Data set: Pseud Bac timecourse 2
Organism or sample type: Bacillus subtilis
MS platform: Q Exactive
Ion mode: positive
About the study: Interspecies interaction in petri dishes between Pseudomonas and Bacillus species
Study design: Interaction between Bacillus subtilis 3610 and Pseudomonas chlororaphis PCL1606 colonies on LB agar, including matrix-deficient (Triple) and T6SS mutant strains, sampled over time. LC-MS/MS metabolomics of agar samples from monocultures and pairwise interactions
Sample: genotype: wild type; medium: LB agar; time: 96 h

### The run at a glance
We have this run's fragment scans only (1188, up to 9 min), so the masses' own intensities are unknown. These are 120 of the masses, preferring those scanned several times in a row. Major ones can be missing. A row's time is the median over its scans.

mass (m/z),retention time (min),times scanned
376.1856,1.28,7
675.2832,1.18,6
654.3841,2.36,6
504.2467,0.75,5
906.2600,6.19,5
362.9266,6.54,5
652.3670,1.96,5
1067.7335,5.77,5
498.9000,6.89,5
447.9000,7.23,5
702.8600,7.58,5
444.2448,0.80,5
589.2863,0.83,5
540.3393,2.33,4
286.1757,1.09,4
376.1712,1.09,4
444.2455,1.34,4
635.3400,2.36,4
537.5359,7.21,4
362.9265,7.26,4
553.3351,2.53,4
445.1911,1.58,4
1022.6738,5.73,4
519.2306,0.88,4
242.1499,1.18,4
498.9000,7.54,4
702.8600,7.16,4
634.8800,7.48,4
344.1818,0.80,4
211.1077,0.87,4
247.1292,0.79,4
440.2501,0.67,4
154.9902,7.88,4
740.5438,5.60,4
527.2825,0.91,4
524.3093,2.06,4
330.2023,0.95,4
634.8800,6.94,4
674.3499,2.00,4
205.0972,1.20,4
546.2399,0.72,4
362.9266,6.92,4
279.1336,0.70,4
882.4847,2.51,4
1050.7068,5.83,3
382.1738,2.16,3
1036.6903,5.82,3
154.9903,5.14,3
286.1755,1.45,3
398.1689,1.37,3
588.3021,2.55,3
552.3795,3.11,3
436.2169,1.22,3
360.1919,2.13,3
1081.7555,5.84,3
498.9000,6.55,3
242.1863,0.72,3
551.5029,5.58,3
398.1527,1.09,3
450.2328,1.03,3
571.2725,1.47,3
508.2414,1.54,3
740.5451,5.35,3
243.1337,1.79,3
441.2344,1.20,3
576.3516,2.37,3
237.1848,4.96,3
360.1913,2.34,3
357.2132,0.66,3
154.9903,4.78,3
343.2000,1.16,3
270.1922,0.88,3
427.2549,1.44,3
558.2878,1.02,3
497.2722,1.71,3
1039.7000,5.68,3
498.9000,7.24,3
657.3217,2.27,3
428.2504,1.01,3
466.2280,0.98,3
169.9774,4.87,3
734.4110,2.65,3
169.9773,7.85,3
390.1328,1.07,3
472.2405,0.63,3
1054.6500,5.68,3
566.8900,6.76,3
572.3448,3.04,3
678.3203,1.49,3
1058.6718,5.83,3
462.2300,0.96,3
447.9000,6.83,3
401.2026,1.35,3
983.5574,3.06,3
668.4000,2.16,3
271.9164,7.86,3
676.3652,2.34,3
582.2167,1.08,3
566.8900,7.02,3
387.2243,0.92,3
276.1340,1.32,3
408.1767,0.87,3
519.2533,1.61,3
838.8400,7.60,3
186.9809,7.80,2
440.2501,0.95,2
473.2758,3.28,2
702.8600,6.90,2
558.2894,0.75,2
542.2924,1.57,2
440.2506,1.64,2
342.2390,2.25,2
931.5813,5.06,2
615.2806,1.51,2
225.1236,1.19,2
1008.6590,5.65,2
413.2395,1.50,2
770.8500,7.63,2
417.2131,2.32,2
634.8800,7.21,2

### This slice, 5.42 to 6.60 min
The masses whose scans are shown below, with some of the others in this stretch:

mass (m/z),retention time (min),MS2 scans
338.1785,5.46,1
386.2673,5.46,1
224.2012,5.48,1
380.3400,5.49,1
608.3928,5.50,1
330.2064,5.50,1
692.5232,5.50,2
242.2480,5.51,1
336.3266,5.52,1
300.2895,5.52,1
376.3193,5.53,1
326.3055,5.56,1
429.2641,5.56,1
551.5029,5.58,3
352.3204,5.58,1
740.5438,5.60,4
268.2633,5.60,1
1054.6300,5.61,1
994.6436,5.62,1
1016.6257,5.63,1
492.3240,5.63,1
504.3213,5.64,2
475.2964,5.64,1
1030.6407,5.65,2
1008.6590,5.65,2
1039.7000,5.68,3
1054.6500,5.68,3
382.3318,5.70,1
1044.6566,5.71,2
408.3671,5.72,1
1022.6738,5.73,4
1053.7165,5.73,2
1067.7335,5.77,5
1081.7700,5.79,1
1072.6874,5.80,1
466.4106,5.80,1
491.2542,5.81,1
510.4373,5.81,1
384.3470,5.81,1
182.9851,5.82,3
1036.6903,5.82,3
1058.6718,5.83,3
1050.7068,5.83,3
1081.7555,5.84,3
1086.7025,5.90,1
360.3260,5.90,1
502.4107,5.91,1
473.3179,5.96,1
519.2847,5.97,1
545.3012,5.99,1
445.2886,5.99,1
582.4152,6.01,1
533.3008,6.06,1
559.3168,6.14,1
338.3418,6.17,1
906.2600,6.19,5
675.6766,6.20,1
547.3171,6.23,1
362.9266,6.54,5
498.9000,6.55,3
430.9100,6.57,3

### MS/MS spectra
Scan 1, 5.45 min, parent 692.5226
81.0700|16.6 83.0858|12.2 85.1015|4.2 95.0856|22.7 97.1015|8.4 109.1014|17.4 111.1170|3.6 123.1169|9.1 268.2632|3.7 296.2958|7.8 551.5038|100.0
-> Level 3: PE 32:0 | C37H74NO8P | [M+H]+.
Assigned peaks: 81.0700 = C6H9+; 83.0858 = C6H11+; 85.1015 = C6H13+; 95.0856 = C7H11+; 97.1015 = C7H13+; 109.1014 = C8H13+; 123.1169 = C9H15+; 296.2958 = C19H38NO+; 551.5038 = C35H67O4+

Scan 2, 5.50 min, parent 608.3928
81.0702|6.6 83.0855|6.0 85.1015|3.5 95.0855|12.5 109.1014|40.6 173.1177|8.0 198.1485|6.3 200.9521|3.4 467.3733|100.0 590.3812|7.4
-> The ion is C30H59NO9P+. Estimated probability 0.99.
Assigned peaks: 81.0702 = C6H9+; 83.0855 = C6H11+; 95.0855 = C7H11+; 109.1014 = C8H13+; 173.1177 = C9H17O3+; 198.1485 = C11H20NO2+; 467.3733 = C28H51O5+; 590.3812 = C30H57NO8P+ (H2O lost)

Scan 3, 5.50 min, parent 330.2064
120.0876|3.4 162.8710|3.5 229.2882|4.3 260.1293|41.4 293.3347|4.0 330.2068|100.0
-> Ion formula probably C20H28NO3+. Estimated probability 0.89.
Assigned peaks: 260.1293 = C15H18NO3+ (C5H10 lost); 330.2068 = C20H28NO3+ (precursor)

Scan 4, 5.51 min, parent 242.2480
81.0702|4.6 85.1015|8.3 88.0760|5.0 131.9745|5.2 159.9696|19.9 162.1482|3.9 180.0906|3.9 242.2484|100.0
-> Low-mass fragments fit 88.0760 C4H10NO+, 85.1015 C6H13+. No formula scored well. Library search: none.

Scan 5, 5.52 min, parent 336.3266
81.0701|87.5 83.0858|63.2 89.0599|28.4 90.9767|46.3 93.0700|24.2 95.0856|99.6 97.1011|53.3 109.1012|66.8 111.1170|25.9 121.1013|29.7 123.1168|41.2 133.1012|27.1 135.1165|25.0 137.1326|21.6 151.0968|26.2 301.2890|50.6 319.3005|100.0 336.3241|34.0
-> C22H42NO+; most likely C22H41NO as [M+H]+. No structure assigned. Estimated probability 0.93.
Assigned peaks: 81.0701 = C6H9+; 83.0858 = C6H11+; 93.0700 = C7H9+; 95.0856 = C7H11+; 97.1011 = C7H13+; 109.1012 = C8H13+; 111.1170 = C8H15+; 121.1013 = C9H13+; 123.1168 = C9H15+; 133.1012 = C10H13+; 135.1165 = C10H15+; 137.1326 = C10H17+; 301.2890 = C22H37+ (H2O + NH3 lost); 319.3005 = C22H39O+ (NH3 lost); 336.3241 = C22H42NO+ (precursor)

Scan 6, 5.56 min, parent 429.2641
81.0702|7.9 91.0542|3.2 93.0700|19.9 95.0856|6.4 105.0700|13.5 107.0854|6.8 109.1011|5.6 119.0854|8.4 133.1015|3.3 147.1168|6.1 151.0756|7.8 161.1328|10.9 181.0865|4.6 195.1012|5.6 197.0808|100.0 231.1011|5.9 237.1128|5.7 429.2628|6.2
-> The ion is C26H37O5+. Estimated probability 0.94.
Assigned peaks: 81.0702 = C6H9+; 93.0700 = C7H9+; 95.0856 = C7H11+; 105.0700 = C8H9+; 107.0854 = C8H11+; 109.1011 = C8H13+; 119.0854 = C9H11+; 147.1168 = C11H15+; 151.0756 = C9H11O2+; 161.1328 = C12H17+; 181.0865 = C10H13O3+; 195.1012 = C11H15O3+; 197.0808 = C10H13O4+; 231.1011 = C14H15O3+; 237.1128 = C13H17O4+; 429.2628 = C26H37O5+ (precursor)

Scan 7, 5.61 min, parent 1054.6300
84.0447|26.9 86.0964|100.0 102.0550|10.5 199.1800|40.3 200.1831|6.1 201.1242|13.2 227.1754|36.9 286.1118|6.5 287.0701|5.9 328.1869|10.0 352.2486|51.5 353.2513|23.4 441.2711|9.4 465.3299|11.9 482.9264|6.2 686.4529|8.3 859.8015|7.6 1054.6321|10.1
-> Low-mass fragments fit 102.0550 C4H8NO2+, 86.0964 C5H12N+, 84.0447 C4H6NO+. Often a marker: 86.0964 (leucine or isoleucine immonium), 84.0447 (glutamate or glutamine fragment); isomers are possible. No formula scored well. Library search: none.

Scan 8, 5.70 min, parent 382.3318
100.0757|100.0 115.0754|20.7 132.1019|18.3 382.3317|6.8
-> The ion is C23H44NO3+. Estimated probability 0.99.
Assigned peaks: 100.0757 = C5H10NO+; 115.0754 = C6H11O2+; 132.1019 = C6H14NO2+; 382.3317 = C23H44NO3+ (precursor)

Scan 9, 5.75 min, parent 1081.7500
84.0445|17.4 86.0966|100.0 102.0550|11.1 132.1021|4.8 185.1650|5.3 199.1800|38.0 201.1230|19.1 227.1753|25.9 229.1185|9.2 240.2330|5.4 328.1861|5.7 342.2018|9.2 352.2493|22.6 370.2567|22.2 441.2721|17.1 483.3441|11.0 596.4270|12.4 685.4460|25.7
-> C55H101N8O13+; most likely C55H97N7O13 as [M+NH4]+. No structure assigned. Estimated probability 0.95. Class: Peptidomimetics.
Assigned peaks: 84.0445 = C4H6NO+; 86.0966 = C5H12N+; 102.0550 = C4H8NO2+; 132.1021 = C6H14NO2+; 185.1650 = C10H21N2O+; 199.1800 = C11H23N2O+; 201.1230 = C9H17N2O3+; 227.1753 = C12H23N2O2+; 229.1185 = C10H17N2O4+; 240.2330 = C15H30NO+; 328.1861 = C15H26N3O5+; 342.2018 = C16H28N3O5+; 370.2567 = C16H32N7O3+; 685.4460 = C28H61N8O11+

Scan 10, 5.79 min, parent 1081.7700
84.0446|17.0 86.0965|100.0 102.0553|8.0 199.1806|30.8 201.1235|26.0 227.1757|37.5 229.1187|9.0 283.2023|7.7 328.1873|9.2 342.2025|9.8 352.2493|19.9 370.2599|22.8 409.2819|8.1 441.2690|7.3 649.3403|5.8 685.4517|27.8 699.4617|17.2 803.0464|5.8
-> Low-mass fragments fit 102.0553 C4H8NO2+, 86.0965 C5H12N+, 84.0446 C4H6NO+. Often a marker: 86.0965 (leucine or isoleucine immonium), 84.0446 (glutamate or glutamine fragment); isomers are possible. No formula scored well. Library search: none.

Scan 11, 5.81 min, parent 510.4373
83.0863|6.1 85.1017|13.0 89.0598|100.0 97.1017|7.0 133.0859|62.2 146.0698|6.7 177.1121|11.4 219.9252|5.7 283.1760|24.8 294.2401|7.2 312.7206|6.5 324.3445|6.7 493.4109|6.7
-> C27H60NO7+; most likely C27H56O7 as [M+NH4]+. No structure assigned. Estimated probability 0.96. Class: Organooxygen compounds.
Assigned peaks: 83.0863 = C6H11+; 85.1017 = C6H13+; 97.1017 = C7H13+; 283.1760 = C12H27O7+; 493.4109 = C27H57O7+ (NH3 lost)
Ranked candidates for C27H56O7 [M+NH4]+: CCCCCCCCCCCCCCCOCCOCCOCCOCCOCCOCCO: 0.50; none of these: 0.50

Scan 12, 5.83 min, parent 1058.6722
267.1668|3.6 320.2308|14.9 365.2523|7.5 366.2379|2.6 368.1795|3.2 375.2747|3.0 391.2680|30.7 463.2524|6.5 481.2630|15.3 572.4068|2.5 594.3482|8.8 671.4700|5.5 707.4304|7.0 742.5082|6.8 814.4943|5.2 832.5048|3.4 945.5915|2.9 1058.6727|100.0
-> C53H93N7NaO13+; most likely C53H93N7O13 as [M+Na]+. No structure assigned. Estimated probability 0.99.
Assigned peaks: 267.1668 = C9H23N4O5+; 320.2308 = C16H31N3NaO2+; 1058.6727 = C53H93N7NaO13+ (precursor)

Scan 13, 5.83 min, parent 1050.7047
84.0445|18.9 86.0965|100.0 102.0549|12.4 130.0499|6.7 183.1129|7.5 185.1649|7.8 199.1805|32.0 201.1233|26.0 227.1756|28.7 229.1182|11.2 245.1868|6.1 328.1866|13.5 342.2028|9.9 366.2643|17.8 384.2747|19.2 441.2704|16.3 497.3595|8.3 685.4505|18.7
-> C54H96N7O13+; most likely C54H95N7O13 as [M+H]+. No structure assigned. Estimated probability 0.94.
Assigned peaks: 84.0445 = C4H6NO+; 86.0965 = C5H12N+; 102.0549 = C4H8NO2+; 130.0499 = C5H8NO3+; 183.1129 = C9H15N2O2+; 185.1649 = C10H21N2O+; 199.1805 = C11H23N2O+; 201.1233 = C9H17N2O3+; 227.1756 = C12H23N2O2+; 229.1182 = C10H17N2O4+; 245.1868 = C12H25N2O3+; 328.1866 = C15H26N3O5+
Ranked candidates for C54H95N7O13 [M+H]+: Surfactin D, CC(C)CCCCCCCCCCC1CC(=O)NC(CCC(=O)O)C(=O)NC(CC(C)C)C(=O)NC(CC(C)C)C(=O)NC(C(C)C)C(=O)NC(CC(=O)O)C(=O)NC(CC(C)C)C(=O)NC(CC(C)C)C(=O)O1: 0.15; CCCCCCCCCCCCCC1CC(=O)NC(CCC(=O)O)C(=O)NC(CC(C)C)C(=O)NC(CC(C)C)C(=O)NC(C(C)C)C(=O)NC(CC(=O)O)C(=O)NC(CC(C)C)C(=O)NC(CC(C)C)C(=O)O1 (in silico): 0.14; CCC(C)C1NC(=O)C(CC(C)C)NC(=O)C(CC(=O)O)NC(=O)C(C(C)C)NC(=O)C(CC(C)C)NC(=O)C(CC(C)C)NC(=O)C(CCC(=O)O)NC(=O)CC(CCCCCCCCCCC(C)C)OC1=O (in silico): 0.04; none of these: 0.67

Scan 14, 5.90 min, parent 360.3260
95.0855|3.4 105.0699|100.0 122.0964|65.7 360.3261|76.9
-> C24H42NO+; most likely C24H41NO as [M+H]+. No structure assigned. Estimated probability 1.00.
Assigned peaks: 105.0699 = C8H9+; 122.0964 = C8H12N+; 360.3261 = C24H42NO+ (precursor)

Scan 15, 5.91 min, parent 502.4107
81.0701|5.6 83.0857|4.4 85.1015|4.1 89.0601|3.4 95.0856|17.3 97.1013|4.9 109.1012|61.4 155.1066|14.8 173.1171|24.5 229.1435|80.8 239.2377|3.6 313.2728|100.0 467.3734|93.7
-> The ion is C28H56NO6+. Estimated probability 1.00.
Assigned peaks: 81.0701 = C6H9+; 83.0857 = C6H11+; 85.1015 = C6H13+; 95.0856 = C7H11+; 97.1013 = C7H13+; 109.1012 = C8H13+; 155.1066 = C9H15O2+; 173.1171 = C9H17O3+; 229.1435 = C12H21O4+; 467.3734 = C28H51O5+ (H2O + NH3 lost)

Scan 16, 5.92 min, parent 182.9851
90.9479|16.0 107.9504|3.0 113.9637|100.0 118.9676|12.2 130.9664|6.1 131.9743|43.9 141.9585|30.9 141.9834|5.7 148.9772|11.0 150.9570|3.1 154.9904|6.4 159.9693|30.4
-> Reads as inorganic or metal-containing ion. Estimated probability 0.80.

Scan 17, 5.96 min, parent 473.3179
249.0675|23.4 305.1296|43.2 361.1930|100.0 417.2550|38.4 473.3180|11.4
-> C29H46O3P+; most likely C29H45O3P as [M+H]+. No structure assigned. Estimated probability 0.92.
Assigned peaks: 249.0675 = C13H14O3P+; 305.1296 = C17H22O3P+; 361.1930 = C21H30O3P+; 417.2550 = C25H38O3P+ (C4H8 lost); 473.3180 = C29H46O3P+ (precursor)
Ranked candidates for C29H45O3P [M+H]+: CC(C)(C)c1ccc(OP(C)(=O)Oc2ccc(C(C)(C)C)cc2C(C)(C)C)c(C(C)(C)C)c1: 0.25; bis(2,4-ditert-butylphenyl) methyl phosphite, COP(Oc1ccc(C(C)(C)C)cc1C(C)(C)C)Oc1ccc(C(C)(C)C)cc1C(C)(C)C: 0.14; Cc1cc(C(C)(C)C)c(OP(O)Oc2ccc(C(C)(C)C)cc2C(C)(C)C)c(C(C)(C)C)c1: 0.11; none of these: 0.50

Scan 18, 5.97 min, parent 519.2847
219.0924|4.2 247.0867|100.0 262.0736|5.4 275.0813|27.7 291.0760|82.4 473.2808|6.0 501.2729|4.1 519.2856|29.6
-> C31H39N2O5+; most likely C31H38N2O5 as [M+H]+. No structure assigned. Estimated probability 0.80.
Assigned peaks: 219.0924 = C15H11N2+; 247.0867 = C16H11N2O+; 275.0813 = C17H11N2O2+; 291.0760 = C17H11N2O3+; 473.2808 = C30H37N2O3+ (CH2O2 lost); 519.2856 = C31H39N2O5+ (precursor)

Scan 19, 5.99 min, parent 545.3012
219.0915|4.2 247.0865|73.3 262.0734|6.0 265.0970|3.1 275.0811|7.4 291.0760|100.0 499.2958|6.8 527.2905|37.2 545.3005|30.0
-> Ion formula probably C33H41N2O5+. Estimated probability 0.77.
Assigned peaks: 219.0915 = C15H11N2+; 247.0865 = C16H11N2O+; 275.0811 = C17H11N2O2+; 291.0760 = C17H11N2O3+; 499.2958 = C32H39N2O3+ (CH2O2 lost); 527.2905 = C33H39N2O4+ (H2O lost); 545.3005 = C33H41N2O5+ (precursor)

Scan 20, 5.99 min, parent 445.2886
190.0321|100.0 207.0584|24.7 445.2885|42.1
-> Formula candidates: C26H41N2O2S+ 0.16. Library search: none.

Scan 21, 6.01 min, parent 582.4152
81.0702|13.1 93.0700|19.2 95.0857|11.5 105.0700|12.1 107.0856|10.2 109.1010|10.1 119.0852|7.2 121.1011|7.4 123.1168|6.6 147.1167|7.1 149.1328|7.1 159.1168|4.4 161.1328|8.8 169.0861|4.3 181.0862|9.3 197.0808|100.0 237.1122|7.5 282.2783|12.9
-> Precursor ion composition C36H56NO5+; no structure assigned.
Assigned peaks: 81.0702 = C6H9+; 93.0700 = C7H9+; 95.0857 = C7H11+; 105.0700 = C8H9+; 107.0856 = C8H11+; 109.1010 = C8H13+; 119.0852 = C9H11+; 121.1011 = C9H13+; 123.1168 = C9H15+; 147.1167 = C11H15+; 149.1328 = C11H17+; 159.1168 = C12H15+; 161.1328 = C12H17+; 169.0861 = C9H13O3+; 181.0862 = C10H13O3+; 197.0808 = C10H13O4+; 237.1122 = C13H17O4+

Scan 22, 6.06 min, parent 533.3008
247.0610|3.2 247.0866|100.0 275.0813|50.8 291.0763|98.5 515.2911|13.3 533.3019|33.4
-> C32H41N2O5+; most likely C32H40N2O5 as [M+H]+. No structure assigned. Estimated probability 0.71.
Assigned peaks: 247.0866 = C16H11N2O+; 275.0813 = C17H11N2O2+; 291.0763 = C17H11N2O3+; 515.2911 = C32H39N2O4+ (H2O lost); 533.3019 = C32H41N2O5+ (precursor)

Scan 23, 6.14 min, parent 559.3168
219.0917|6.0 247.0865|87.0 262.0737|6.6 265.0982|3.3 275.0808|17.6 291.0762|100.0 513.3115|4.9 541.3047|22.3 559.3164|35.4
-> Formula candidates: C34H43N2O5+ 0.86. If C34H43N2O5+: assigned ions: 541.3047 C34H41N2O4+, 513.3115 C33H41N2O3+, 291.0762 C17H11N2O3+, 275.0808 C17H11N2O2+, 247.0865 C16H11N2O+, 219.0917 C15H11N2+. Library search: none.

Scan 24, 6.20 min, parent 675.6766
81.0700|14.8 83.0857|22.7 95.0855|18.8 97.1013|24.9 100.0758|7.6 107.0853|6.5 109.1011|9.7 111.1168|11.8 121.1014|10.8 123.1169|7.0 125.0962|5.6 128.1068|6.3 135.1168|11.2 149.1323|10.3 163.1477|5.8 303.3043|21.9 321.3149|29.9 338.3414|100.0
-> The ion is C44H87N2O2+. Estimated probability 0.99.
Assigned peaks: 81.0700 = C6H9+; 83.0857 = C6H11+; 95.0855 = C7H11+; 97.1013 = C7H13+; 100.0758 = C5H10NO+; 107.0853 = C8H11+; 109.1011 = C8H13+; 111.1168 = C8H15+; 121.1014 = C9H13+; 123.1169 = C9H15+; 125.0962 = C8H13O+; 128.1068 = C7H14NO+; 135.1168 = C10H15+; 149.1323 = C11H17+; 163.1477 = C12H19+; 303.3043 = C22H39+; 321.3149 = C22H41O+; 338.3414 = C22H44NO+

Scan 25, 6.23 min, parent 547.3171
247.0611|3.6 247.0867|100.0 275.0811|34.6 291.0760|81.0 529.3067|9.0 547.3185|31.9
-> Ion formula probably C33H43N2O5+. Estimated probability 0.66.
Assigned peaks: 247.0867 = C16H11N2O+; 275.0811 = C17H11N2O2+; 291.0760 = C17H11N2O3+; 529.3067 = C33H41N2O4+ (H2O lost); 547.3185 = C33H43N2O5+ (precursor)

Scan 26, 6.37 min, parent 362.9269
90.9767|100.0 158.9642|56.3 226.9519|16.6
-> Reads as salt cluster ion. Estimated probability 0.94.

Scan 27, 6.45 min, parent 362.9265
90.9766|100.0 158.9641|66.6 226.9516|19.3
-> Reads as salt cluster ion. Estimated probability 0.80.

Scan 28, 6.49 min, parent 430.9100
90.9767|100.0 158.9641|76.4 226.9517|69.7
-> Reads as salt cluster ion. Estimated probability 0.80.

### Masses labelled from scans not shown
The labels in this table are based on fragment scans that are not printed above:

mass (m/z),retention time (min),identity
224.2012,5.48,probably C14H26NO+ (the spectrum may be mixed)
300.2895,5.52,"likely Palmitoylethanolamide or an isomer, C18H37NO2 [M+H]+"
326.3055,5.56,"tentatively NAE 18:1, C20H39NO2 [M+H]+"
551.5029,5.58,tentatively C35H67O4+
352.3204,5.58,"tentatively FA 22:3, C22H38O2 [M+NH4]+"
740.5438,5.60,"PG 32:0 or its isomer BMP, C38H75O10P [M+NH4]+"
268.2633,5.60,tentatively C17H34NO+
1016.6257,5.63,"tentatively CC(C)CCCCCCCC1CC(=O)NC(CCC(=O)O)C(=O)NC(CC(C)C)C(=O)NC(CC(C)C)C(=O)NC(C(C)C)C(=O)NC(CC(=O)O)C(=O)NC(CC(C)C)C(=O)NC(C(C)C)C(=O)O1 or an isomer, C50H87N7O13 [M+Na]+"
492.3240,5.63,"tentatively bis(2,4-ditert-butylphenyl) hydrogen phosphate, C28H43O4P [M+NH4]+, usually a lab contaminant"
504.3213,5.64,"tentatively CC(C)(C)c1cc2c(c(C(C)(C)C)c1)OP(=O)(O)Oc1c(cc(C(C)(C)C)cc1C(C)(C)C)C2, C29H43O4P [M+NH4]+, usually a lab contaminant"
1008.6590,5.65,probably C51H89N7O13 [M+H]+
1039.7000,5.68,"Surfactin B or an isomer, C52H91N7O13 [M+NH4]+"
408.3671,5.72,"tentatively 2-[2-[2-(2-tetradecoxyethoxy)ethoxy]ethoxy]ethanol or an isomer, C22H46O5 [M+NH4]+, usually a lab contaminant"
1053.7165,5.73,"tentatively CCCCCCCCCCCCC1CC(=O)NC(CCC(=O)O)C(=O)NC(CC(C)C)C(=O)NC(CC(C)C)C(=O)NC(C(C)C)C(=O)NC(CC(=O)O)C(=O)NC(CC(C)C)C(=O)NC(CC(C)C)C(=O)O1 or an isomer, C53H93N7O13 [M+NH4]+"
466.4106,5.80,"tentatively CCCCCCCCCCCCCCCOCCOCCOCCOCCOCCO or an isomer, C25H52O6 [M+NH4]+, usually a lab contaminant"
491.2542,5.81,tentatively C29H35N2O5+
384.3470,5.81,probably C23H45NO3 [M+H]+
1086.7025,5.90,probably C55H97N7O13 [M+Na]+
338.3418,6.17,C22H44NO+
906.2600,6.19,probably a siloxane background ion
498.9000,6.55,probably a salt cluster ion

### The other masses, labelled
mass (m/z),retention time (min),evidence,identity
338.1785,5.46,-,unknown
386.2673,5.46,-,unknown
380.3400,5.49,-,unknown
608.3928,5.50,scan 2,C30H59NO9P+
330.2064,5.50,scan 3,tentatively C20H28NO3+
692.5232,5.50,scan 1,"PE 32:0, C37H74NO8P [M+H]+"
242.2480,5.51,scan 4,unknown
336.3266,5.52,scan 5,probably C22H41NO [M+H]+
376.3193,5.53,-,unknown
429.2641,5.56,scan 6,C26H37O5+
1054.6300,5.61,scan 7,unknown
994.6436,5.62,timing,probably [M+H]+ of the molecule that gives 1016.6257 (C50H87N7O13)
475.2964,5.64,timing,"probably [M+H]+ of the molecule that gives 492.3240 (C28H43O4P), usually a lab contaminant"
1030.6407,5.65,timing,probably [M+Na]+ of the molecule that gives 1008.6590 (C51H89N7O13)
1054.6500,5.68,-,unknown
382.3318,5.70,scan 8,C23H44NO3+
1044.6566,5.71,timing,probably [M+Na]+ of the molecule that gives 1039.7000 (Surfactin B or an isomer)
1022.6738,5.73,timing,probably [M+H]+ of the molecule that gives 1039.7000 (Surfactin B or an isomer)
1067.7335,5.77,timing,probably [M+NH4]+ of the molecule that gives 1050.7068 (C54H95N7O13)
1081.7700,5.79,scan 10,unknown
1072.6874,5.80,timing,probably [M+Na]+ of the molecule that gives 1050.7068 (C54H95N7O13)
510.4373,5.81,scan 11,probably C27H56O7 [M+NH4]+
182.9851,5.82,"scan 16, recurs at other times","probably an inorganic or metal-containing ion (perhaps background, or a peak's tail)"
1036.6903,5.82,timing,probably [M+H]+ of the molecule that gives 1058.6718 (C53H93N7O13)
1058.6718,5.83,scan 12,probably C53H93N7O13 [M+Na]+
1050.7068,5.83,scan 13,probably C54H95N7O13 [M+H]+
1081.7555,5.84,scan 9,probably C55H97N7O13 [M+NH4]+
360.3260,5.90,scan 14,probably C24H41NO [M+H]+
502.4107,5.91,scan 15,C28H56NO6+
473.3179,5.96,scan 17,probably C29H45O3P [M+H]+
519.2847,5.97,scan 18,probably C31H38N2O5 [M+H]+
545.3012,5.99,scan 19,tentatively C33H41N2O5+
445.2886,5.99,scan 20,unknown
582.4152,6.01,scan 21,C36H56NO5+
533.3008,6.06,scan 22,probably C32H40N2O5 [M+H]+
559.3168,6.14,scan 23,unknown
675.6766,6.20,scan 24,C44H87N2O2+
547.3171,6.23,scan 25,tentatively C33H43N2O5+
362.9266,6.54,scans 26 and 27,probably a salt cluster ion
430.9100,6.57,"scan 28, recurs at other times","probably a salt cluster ion (perhaps background, or a peak's tail)"

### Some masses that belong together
- At 5.63 min, 2 masses probably come from one molecule, tentatively CC(C)CCCCCCCC1CC(=O)NC(CCC(=O)O)C(=O)NC(CC(C)C)C(=O)NC(CC(C)C)C(=O)NC(C(C)C)C(=O)NC(CC(=O)O)C(=O)NC(CC(C)C)C(=O)NC(C(C)C)C(=O)O1 or an isomer (C50H87N7O13): 1016.6257 [M+Na]+ and 994.6436 [M+H]+.
- At 5.63 min, 2 masses probably come from one molecule, tentatively bis(2,4-ditert-butylphenyl) hydrogen phosphate (C28H43O4P), usually a lab contaminant: 492.3240 [M+NH4]+ and 475.2964 [M+H]+.
- At 5.65 min, 2 masses probably come from one molecule, C51H89N7O13: 1008.6590 [M+H]+ and 1030.6407 [M+Na]+.
- At 5.68 min, 3 masses probably come from one molecule, Surfactin B or an isomer (C52H91N7O13): 1039.7000 [M+NH4]+, 1022.6738 [M+H]+ and 1044.6566 [M+Na]+.
- At 5.83 min, 2 masses probably come from one molecule, C53H93N7O13: 1058.6718 [M+Na]+ and 1036.6903 [M+H]+.
- At 5.83 min, 3 masses probably come from one molecule, C54H95N7O13: 1050.7068 [M+H]+, 1072.6874 [M+Na]+ and 1067.7335 [M+NH4]+.